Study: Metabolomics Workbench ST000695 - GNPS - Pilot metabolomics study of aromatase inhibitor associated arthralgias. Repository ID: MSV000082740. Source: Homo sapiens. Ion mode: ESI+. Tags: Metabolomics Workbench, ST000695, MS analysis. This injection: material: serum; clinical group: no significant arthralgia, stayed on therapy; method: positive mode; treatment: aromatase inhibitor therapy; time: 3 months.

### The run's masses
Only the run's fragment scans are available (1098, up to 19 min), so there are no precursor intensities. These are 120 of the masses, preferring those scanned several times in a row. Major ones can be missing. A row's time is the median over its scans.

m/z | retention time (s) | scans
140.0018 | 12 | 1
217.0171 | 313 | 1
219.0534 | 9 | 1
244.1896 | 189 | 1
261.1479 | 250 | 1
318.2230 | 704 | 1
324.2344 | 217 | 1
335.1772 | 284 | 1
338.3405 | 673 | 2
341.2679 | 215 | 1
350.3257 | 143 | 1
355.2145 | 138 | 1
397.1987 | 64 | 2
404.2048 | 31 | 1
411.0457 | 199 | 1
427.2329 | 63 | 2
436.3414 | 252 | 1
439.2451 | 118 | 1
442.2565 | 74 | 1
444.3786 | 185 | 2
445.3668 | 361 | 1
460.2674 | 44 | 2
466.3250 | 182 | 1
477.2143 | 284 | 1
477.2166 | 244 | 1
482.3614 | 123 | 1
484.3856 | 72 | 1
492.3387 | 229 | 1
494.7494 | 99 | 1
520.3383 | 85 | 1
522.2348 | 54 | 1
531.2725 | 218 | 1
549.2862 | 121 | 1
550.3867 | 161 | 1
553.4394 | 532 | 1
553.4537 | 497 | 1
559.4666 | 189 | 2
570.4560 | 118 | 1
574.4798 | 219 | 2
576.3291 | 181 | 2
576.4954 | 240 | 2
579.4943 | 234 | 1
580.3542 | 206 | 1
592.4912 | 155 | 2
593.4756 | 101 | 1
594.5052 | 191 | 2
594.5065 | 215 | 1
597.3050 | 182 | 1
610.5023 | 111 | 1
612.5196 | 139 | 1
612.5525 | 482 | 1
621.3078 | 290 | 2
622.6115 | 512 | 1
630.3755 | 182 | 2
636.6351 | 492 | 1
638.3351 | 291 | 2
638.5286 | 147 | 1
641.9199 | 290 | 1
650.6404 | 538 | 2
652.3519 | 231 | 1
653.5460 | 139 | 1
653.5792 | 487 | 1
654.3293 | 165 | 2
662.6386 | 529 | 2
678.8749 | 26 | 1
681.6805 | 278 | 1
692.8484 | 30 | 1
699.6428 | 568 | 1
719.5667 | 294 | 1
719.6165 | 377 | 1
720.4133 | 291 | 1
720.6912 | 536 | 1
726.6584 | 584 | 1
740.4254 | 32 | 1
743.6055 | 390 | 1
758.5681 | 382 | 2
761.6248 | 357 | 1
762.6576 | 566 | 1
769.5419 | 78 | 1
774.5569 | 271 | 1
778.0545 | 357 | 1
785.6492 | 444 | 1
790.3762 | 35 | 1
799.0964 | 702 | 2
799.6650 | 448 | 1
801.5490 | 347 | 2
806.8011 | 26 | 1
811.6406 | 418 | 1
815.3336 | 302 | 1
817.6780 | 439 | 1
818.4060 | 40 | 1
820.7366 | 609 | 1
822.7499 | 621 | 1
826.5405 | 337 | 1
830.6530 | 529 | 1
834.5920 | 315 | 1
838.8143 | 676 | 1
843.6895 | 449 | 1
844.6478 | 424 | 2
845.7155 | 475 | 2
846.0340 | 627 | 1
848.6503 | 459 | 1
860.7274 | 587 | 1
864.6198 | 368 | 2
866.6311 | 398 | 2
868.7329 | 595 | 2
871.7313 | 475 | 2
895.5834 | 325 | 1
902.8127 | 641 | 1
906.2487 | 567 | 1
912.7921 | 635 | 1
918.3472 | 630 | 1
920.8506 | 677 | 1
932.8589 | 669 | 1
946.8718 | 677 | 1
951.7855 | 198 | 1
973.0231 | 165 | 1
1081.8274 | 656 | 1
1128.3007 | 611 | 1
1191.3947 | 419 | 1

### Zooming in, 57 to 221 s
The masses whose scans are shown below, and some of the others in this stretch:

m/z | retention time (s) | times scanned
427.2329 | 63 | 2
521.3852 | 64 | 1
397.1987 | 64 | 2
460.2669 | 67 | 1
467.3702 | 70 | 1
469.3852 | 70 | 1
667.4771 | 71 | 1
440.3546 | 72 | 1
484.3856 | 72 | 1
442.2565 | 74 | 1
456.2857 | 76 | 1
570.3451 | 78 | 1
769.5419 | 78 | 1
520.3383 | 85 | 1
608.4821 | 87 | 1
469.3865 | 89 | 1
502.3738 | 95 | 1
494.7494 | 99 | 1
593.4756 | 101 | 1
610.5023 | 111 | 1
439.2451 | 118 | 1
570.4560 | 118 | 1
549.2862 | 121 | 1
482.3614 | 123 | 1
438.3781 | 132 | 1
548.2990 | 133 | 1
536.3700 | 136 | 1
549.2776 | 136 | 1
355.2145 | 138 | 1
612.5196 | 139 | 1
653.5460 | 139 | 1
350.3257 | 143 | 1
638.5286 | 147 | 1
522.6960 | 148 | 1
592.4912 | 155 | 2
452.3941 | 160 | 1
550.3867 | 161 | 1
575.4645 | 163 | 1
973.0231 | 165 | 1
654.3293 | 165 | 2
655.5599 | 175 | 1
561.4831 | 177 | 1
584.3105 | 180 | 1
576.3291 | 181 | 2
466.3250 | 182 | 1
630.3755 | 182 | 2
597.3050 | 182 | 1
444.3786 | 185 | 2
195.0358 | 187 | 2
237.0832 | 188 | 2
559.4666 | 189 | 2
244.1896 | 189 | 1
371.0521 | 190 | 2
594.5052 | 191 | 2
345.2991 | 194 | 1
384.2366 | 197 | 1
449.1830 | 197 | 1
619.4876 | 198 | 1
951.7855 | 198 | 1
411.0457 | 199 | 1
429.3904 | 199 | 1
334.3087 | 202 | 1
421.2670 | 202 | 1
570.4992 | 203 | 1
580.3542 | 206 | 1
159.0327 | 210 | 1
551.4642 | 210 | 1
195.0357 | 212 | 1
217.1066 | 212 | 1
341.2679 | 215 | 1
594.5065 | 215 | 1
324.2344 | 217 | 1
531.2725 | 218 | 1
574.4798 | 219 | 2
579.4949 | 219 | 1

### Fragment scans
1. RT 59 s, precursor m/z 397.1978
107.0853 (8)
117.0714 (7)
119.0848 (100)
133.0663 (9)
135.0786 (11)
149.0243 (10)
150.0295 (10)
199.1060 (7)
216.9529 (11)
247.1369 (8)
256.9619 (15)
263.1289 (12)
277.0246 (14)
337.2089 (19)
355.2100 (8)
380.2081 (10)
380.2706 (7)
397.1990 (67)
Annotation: C24H29O5+; most likely C24H28O5 as [M+H]+. No structure assigned. This scan alone may not settle the call.
Peak assignments:
- 397.1990 precursor
- 263.1289 C15H19O4+ (C9H10O lost)
- 149.0243 C8H5O3+
- 119.0848 C9H11+
- 107.0853 C8H11+

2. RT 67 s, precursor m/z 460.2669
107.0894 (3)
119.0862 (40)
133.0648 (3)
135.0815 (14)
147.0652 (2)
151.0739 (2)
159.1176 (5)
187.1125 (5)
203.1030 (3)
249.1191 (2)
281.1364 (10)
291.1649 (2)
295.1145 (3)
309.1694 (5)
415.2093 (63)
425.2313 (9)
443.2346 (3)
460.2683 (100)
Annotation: Tentative composition C26H38NO6+. This scan alone may not settle the call.

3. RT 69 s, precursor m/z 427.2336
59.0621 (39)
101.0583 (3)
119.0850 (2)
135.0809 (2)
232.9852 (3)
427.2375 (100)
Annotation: Small ions: 135.0809 C9H11O+, 119.0850 C9H11+. No formula scored well. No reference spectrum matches.

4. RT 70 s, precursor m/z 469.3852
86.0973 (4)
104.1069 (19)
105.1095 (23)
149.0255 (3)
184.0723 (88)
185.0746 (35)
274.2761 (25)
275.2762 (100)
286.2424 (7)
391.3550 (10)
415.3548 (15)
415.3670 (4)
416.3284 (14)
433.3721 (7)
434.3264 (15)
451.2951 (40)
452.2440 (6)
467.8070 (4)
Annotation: Neutral losses: 3 H2O to 415.3548. Small ions: 104.1069 C5H14NO+. Often a marker: 104.1069 (choline); isomers are possible. No formula scored well. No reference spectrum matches.

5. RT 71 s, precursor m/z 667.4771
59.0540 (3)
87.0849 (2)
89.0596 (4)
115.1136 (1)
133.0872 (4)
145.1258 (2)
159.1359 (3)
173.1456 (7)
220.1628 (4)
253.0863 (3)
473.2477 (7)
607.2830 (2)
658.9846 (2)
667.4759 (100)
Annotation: Small ions: 133.0872 C6H13O3+, 89.0596 C4H9O2+. Often a marker: 133.0872 (polyethylene glycol unit), 89.0596 (polyethylene glycol unit); isomers are possible. No formula scored well. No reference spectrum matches.

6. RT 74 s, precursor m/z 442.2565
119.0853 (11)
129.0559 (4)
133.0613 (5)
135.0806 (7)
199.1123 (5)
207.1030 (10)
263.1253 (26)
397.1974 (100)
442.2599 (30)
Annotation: Tentative composition C26H36NO5+. This ion alone may not settle the call.

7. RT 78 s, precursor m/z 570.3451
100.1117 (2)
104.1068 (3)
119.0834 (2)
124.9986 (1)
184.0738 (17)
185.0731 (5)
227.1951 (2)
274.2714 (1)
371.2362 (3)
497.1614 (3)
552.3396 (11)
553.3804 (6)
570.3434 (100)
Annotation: Neutral losses: H2O to 552.3396. Small ions: 104.1068 C5H14NO+, 100.1117 C6H14N+. Often a marker: 104.1068 (choline); isomers are possible. No formula scored well. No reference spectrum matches.

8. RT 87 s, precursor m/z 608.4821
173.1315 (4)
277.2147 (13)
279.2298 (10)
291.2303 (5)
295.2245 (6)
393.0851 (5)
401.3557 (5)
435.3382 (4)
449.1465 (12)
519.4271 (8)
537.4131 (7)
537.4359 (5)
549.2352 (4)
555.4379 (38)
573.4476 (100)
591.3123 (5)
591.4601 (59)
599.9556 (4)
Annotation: Neutral losses: NH3 to 591.4601, H2O + NH3 to 573.4476. No formula scored well. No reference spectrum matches.

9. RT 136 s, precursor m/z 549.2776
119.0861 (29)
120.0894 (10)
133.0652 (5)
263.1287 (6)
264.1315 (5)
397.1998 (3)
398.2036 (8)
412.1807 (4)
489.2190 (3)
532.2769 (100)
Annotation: Small ions: 119.0861 C9H11+. Formula candidates: C28H41N2O9+ 0.08. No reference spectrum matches.

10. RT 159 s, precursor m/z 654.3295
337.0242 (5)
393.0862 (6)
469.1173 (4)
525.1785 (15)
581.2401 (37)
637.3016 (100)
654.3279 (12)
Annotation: Tentative composition C33H54NO8P2+.

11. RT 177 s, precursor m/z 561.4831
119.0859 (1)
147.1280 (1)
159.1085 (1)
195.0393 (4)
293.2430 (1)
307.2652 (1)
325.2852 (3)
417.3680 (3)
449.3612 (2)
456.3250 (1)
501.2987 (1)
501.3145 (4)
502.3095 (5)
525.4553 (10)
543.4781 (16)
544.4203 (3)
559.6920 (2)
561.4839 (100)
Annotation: Neutral losses: H2O to 543.4781. Small ions: 119.0859 C9H11+. No formula scored well. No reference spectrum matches.

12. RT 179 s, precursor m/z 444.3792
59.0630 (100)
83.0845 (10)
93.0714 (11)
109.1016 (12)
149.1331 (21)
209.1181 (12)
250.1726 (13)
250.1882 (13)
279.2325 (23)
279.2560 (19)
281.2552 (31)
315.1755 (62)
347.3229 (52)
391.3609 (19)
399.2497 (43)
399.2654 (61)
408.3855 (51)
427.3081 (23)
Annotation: Small ions: 149.1331 C11H17+, 109.1016 C8H13+. No formula scored well. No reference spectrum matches.

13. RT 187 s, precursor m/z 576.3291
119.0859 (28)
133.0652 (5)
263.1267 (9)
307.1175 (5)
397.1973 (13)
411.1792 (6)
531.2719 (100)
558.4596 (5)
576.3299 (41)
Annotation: Small ions: 119.0859 C9H11+. Formula candidates: C28H51NO9P+ 0.14. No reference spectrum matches.

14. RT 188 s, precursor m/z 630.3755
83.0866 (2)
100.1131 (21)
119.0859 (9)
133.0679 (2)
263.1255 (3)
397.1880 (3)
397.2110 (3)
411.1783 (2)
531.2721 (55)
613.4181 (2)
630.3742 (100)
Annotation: Small ions: 119.0859 C9H11+, 100.1131 C6H14N+. No formula scored well. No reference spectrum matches.

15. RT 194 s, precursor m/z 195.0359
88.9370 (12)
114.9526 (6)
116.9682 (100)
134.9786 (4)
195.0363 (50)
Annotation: Likely inorganic or metal-containing ion.

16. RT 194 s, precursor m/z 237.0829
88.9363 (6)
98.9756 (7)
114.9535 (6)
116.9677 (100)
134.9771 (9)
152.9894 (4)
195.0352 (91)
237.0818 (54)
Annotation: Likely inorganic or metal-containing ion.

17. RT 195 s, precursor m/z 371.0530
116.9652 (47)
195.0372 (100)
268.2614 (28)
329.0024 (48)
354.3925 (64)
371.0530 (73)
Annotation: Likely siloxane background ion. This scan alone may not settle the call.

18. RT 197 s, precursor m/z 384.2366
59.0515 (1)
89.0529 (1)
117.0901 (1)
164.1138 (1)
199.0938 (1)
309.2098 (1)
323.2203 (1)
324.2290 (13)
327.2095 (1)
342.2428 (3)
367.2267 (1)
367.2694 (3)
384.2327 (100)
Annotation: Formula candidates: C20H34NO6+ 0.13. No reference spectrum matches.

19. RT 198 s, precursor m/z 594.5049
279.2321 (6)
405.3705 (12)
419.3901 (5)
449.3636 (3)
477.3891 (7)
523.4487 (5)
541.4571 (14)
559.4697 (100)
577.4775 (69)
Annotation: C36H68NO5+; most likely C36H64O5 as [M+NH4]+. No structure assigned.
Peak assignments:
- 559.4697 C36H63O4+ (H2O + NH3 lost)
- 523.4487 C36H59O2+
- 419.3901 C28H51O2+ (C8H17NO3 lost)
- 279.2321 C18H31O2+

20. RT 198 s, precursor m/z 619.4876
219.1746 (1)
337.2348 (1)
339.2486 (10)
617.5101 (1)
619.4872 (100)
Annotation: Tentative composition C36H68NaO6+. This scan alone may not settle the call.

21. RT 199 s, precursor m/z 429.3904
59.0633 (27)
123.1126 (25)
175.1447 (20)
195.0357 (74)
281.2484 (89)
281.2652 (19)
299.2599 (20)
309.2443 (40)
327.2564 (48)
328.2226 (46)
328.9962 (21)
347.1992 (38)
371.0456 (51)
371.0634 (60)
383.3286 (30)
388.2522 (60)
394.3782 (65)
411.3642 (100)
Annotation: No formula scored well. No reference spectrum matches.

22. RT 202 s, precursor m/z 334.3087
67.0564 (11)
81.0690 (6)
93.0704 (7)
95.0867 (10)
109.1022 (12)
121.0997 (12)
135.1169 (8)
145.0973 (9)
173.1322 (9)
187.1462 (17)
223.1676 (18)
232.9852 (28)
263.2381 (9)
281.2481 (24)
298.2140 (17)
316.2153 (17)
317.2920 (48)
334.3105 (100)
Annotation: Tentative composition C22H40NO+. Some main peaks are unassigned, so the spectrum may be mixed.

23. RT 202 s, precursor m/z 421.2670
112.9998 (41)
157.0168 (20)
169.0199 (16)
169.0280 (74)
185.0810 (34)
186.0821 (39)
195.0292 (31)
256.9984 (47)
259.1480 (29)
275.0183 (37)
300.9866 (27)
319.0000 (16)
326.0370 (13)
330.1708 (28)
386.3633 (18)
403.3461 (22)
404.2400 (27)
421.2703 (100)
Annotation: Tentative composition C23H37N2O5+.

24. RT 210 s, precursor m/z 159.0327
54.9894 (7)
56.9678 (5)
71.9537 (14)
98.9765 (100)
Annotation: Likely inorganic or metal-containing ion.

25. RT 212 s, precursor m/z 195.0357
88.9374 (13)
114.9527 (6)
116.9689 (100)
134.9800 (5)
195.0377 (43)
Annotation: Likely inorganic or metal-containing ion.

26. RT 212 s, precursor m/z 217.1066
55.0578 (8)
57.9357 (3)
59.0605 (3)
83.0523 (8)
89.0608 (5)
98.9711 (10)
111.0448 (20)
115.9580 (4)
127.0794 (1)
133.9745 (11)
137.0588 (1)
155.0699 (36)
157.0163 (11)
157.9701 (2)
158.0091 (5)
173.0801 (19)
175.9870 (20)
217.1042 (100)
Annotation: Small ions: 111.0448 C6H7O2+, 89.0608 C4H9O2+, 59.0605 C2H7N2+. No formula scored well. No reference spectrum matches.

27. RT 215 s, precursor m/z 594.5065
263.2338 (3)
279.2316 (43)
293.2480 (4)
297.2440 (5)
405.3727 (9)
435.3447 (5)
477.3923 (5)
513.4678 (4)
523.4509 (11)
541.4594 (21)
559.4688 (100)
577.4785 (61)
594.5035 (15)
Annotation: Formula candidates: C34H69NNaO5+ 0.08. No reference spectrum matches.

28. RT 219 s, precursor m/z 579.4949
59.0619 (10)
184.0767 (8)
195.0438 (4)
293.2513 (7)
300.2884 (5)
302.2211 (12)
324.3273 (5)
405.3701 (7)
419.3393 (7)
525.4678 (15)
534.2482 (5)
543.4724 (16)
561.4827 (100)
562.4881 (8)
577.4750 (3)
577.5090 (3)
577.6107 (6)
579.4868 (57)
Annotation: Tentative composition C36H67O5+.

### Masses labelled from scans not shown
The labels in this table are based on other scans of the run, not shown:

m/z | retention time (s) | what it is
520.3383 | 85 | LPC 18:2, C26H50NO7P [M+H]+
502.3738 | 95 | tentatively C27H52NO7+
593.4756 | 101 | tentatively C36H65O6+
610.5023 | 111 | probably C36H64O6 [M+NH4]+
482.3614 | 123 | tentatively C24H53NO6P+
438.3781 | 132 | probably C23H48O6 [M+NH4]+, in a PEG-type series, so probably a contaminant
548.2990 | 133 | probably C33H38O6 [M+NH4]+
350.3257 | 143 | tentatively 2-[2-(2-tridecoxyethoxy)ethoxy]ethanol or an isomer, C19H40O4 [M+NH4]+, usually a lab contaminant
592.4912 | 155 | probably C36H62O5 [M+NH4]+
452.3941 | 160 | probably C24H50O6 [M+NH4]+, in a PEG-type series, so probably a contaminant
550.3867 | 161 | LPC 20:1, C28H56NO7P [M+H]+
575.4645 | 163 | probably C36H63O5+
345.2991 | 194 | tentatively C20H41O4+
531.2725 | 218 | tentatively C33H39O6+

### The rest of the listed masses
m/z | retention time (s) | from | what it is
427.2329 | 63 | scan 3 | unknown
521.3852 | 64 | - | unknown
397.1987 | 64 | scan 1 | probably C24H28O5 [M+H]+
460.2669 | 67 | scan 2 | tentatively C26H38NO6+
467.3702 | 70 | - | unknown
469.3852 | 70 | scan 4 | unknown
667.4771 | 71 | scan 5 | unknown
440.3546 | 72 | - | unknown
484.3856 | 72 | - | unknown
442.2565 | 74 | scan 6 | tentatively C26H36NO5+
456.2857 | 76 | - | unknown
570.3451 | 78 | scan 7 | unknown
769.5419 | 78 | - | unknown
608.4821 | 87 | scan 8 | unknown
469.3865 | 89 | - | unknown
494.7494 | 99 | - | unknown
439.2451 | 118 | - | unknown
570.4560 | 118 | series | likely a PEG-type polymer or detergent, one of a series with steps of C2H4O
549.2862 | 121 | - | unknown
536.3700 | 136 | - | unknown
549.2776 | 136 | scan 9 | unknown
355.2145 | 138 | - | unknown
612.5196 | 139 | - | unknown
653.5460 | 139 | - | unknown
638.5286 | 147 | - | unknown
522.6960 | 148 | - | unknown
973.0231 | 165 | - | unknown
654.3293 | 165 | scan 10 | tentatively C33H54NO8P2+
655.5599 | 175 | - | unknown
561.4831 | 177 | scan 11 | unknown
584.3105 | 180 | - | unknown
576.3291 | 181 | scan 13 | unknown
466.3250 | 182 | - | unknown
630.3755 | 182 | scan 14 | unknown
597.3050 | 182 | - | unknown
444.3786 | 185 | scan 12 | unknown
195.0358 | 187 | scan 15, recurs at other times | probably an inorganic or metal-containing ion (perhaps background, or a peak's tail)
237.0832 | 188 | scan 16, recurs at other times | probably an inorganic or metal-containing ion (perhaps background, or a peak's tail)
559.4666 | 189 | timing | probably [M+H-H2O]+ of the molecule that gives 594.5052 (C36H64O5)
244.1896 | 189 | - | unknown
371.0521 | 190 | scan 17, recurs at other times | probably a siloxane background ion (perhaps background, or a peak's tail)
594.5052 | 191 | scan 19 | probably C36H64O5 [M+NH4]+
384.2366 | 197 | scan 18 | unknown
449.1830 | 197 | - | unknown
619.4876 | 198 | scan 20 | tentatively C36H68NaO6+
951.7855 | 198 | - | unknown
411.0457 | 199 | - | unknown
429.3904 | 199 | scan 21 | unknown
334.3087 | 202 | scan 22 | tentatively C22H40NO+ (the spectrum may be mixed)
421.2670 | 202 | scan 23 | tentatively C23H37N2O5+
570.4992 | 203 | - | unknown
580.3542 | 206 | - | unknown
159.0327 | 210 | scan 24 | probably an inorganic or metal-containing ion
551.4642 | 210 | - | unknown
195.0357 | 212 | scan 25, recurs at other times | probably an inorganic or metal-containing ion (perhaps background, or a peak's tail)
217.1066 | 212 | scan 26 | unknown
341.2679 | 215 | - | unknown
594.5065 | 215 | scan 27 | unknown
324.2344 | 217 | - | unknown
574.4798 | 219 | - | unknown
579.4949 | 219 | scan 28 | tentatively C36H67O5+

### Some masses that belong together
- At 191 s, 2 masses probably come from one molecule, C36H64O5: 594.5052 [M+NH4]+ and 559.4666 [M+H-H2O]+.